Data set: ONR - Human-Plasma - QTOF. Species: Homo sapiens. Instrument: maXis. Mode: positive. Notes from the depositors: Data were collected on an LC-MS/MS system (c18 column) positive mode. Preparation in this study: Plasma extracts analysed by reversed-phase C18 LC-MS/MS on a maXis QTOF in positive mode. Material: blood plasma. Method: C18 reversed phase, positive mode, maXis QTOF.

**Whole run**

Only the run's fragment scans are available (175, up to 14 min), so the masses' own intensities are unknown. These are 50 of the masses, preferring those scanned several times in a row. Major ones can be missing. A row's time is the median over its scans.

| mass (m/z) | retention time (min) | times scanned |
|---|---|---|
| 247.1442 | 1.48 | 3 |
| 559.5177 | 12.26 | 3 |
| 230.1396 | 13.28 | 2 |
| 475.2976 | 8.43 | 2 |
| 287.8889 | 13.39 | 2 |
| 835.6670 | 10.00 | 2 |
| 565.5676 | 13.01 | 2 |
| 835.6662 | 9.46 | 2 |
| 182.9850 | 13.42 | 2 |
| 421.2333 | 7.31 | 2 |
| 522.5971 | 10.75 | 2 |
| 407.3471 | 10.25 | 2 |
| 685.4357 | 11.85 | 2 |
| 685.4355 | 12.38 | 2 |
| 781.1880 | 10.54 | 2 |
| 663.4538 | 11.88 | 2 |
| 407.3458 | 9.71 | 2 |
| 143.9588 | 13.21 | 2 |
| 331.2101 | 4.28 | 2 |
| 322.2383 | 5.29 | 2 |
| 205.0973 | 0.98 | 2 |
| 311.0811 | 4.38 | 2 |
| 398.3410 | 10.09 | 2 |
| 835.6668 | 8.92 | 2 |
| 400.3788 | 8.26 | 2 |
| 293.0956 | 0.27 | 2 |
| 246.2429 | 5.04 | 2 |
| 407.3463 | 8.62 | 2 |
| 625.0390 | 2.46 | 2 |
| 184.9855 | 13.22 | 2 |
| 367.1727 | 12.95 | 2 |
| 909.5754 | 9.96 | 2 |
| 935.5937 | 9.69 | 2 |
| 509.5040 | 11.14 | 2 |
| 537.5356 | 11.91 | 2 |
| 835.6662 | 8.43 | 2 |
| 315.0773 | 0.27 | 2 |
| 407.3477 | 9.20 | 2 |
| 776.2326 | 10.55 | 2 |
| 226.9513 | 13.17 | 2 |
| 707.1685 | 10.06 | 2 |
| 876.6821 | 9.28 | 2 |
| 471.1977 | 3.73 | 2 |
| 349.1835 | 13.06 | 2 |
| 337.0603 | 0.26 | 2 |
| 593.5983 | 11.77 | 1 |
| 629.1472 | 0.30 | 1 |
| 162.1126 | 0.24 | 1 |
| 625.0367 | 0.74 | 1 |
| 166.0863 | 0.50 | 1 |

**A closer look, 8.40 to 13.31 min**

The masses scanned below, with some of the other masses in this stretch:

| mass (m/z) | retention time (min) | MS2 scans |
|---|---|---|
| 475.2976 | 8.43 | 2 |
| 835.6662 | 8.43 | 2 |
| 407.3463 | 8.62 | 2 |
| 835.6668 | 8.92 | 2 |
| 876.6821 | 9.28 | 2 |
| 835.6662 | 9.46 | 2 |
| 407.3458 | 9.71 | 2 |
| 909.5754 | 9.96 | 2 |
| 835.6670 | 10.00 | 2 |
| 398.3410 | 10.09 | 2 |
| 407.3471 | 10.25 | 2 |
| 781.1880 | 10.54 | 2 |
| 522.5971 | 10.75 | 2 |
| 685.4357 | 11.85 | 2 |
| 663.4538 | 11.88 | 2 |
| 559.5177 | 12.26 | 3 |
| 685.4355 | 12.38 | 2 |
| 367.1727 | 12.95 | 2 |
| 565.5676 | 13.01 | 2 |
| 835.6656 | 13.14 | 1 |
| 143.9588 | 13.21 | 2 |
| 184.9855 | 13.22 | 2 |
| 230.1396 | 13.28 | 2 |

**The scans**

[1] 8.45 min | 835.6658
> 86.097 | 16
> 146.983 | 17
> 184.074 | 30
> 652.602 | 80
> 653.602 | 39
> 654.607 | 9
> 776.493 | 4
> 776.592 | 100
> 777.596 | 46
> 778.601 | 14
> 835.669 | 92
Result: Lipid SM 42:2;O2 (C47H93N2O6P, [M+Na]+); chains and positions are not fixed.
Peak assignments: 835.669: precursor; 776.592: C44H84NNaO6P+ (C3H9N lost); 146.983: C2H5NaO4P+; 86.097: C5H12N+

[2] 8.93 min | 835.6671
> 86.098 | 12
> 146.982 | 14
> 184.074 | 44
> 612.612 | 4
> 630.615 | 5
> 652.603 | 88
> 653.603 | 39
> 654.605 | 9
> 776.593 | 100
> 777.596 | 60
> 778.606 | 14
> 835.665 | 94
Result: Lipid SM 42:2;O2 (C47H93N2O6P, [M+Na]+); chains and positions are not fixed.
Peak assignments: 835.665: precursor; 776.593: C44H84NNaO6P+ (C3H9N lost); 146.982: C2H5NaO4P+

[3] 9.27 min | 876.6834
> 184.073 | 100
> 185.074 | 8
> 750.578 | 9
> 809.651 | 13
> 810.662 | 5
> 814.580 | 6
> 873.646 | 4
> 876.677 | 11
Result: Level 3: PC O-44:6 | C52H94NO7P | [M+H]+. Only the total of carbons and double bonds is known.
Peak assignments: 876.677: precursor; 184.073: C5H15NO4P+

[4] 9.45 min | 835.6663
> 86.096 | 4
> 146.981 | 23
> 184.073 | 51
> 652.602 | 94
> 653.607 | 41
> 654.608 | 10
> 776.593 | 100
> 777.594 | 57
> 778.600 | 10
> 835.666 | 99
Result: Lipid SM 42:2;O2 (C47H93N2O6P, [M+Na]+); chains and positions are not fixed.
Peak assignments: 835.666: precursor; 776.593: C44H84NNaO6P+ (C3H9N lost); 86.096: C5H12N+

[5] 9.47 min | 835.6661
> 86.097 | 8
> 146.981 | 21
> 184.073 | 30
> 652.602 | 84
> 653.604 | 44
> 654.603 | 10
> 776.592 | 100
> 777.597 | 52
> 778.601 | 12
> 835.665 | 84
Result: Lipid SM 42:2;O2 (C47H93N2O6P, [M+Na]+); chains and positions are not fixed.
Peak assignments: 835.665: precursor; 776.592: C44H84NNaO6P+ (C3H9N lost); 652.602: C42H79NNaO2+ (C5H14NO4P lost); 86.097: C5H12N+

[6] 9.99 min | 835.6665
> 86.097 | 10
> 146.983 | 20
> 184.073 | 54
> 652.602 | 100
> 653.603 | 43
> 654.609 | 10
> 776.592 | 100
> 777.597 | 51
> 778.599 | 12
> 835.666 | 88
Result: Lipid SM 42:2;O2 (C47H93N2O6P, [M+Na]+); chains and positions are not fixed.
Peak assignments: 835.666: precursor; 776.592: C44H84NNaO6P+ (C3H9N lost); 146.983: C2H5NaO4P+; 86.097: C5H12N+

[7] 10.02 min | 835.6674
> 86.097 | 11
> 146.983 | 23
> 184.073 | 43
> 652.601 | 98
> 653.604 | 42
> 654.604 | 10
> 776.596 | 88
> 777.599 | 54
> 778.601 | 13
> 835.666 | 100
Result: Lipid SM 42:2;O2 (C47H93N2O6P, [M+Na]+); chains and positions are not fixed.
Peak assignments: 835.666: precursor; 776.596: C44H84NNaO6P+ (C3H9N lost); 652.601: C42H79NNaO2+ (C5H14NO4P lost); 146.983: C2H5NaO4P+; 86.097: C5H12N+

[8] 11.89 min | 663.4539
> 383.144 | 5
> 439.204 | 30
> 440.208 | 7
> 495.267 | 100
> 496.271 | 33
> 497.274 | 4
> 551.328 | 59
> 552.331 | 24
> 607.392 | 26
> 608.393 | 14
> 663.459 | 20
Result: C42H63O4P, seen as [M+H]+. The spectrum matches Tris(2,4-di-tert-butylphenyl)phosphate, CC(C)(C)c1ccc(OP(=O)(Oc2ccc(C(C)(C)C)cc2C(C)(C)C)Oc2ccc(C(C)(C)C)cc2C(C)(C)C)c(C(C)(C)C)c1 (MSI level 2).
Peak assignments: 663.459: precursor; 607.392: C38H56O4P+ (C4H8 lost); 551.328: C34H48O4P+ (C8H16 lost); 495.267: C30H40O4P+ (C12H24 lost); 439.204: C26H32O4P+

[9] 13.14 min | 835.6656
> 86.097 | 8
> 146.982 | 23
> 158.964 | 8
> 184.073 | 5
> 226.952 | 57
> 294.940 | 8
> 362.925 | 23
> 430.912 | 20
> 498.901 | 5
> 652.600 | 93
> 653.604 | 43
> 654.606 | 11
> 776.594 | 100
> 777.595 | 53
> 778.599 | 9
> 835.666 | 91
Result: Lipid SM 42:2;O2 (C47H93N2O6P, [M+Na]+); chains and positions are not fixed.
Peak assignments: 835.666: precursor; 776.594: C44H84NNaO6P+ (C3H9N lost); 652.600: C42H79NNaO2+ (C5H14NO4P lost); 146.982: C2H5NaO4P+; 86.097: C5H12N+

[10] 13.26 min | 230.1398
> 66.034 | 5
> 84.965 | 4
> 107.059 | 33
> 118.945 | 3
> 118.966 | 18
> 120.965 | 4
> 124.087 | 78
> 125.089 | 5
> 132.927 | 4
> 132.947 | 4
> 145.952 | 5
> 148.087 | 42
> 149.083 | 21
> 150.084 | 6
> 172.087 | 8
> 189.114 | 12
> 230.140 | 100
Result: Composition C12H16N5+; not identified further.
Peak assignments: 230.140: precursor; 189.114: C10H13N4+ (C2H3N lost); 172.087: C10H10N3+ (C2H6N2 lost); 149.083: C7H9N4+ (C5H7N lost); 148.087: C8H10N3+ (C4H6N2 lost); 124.087: C6H10N3+ (C6H6N2 lost); 66.034: C4H4N+ (C8H12N4 lost)

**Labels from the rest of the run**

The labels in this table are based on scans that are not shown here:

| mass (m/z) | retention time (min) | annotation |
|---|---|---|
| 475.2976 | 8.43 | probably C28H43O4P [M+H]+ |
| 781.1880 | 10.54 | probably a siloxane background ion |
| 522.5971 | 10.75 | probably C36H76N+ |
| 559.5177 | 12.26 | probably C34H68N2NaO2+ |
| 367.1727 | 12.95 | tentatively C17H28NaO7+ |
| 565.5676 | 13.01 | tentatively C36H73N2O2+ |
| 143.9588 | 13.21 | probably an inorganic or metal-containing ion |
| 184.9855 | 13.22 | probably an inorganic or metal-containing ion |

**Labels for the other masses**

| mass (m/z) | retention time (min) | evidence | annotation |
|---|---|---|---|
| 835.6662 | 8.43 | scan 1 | SM 42:2;O2, C47H93N2O6P [M+Na]+ |
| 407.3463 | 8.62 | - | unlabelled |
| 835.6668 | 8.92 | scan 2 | SM 42:2;O2, C47H93N2O6P [M+Na]+ |
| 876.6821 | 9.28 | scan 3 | PC O-44:6, C52H94NO7P [M+H]+ |
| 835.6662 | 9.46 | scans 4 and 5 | SM 42:2;O2, C47H93N2O6P [M+Na]+ |
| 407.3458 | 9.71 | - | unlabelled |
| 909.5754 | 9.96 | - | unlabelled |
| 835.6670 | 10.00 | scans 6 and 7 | SM 42:2;O2, C47H93N2O6P [M+Na]+ |
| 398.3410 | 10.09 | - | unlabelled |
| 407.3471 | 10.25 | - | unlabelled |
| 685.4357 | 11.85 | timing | probably [M+Na]+ of the molecule that gives 663.4538 (putatively Tris(2,4-di-tert-butylphenyl)phosphate), usually a lab contaminant |
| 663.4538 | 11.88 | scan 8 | putatively Tris(2,4-di-tert-butylphenyl)phosphate, C42H63O4P [M+H]+, usually a lab contaminant |
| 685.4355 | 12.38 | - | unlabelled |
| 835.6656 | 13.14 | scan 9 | SM 42:2;O2, C47H93N2O6P [M+Na]+ |
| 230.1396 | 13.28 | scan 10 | C12H16N5+ |

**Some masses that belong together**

- At 11.88 min, 2 masses probably come from one molecule, putatively Tris(2,4-di-tert-butylphenyl)phosphate (C42H63O4P), usually a lab contaminant: 663.4538 [M+H]+ and 685.4357 [M+Na]+.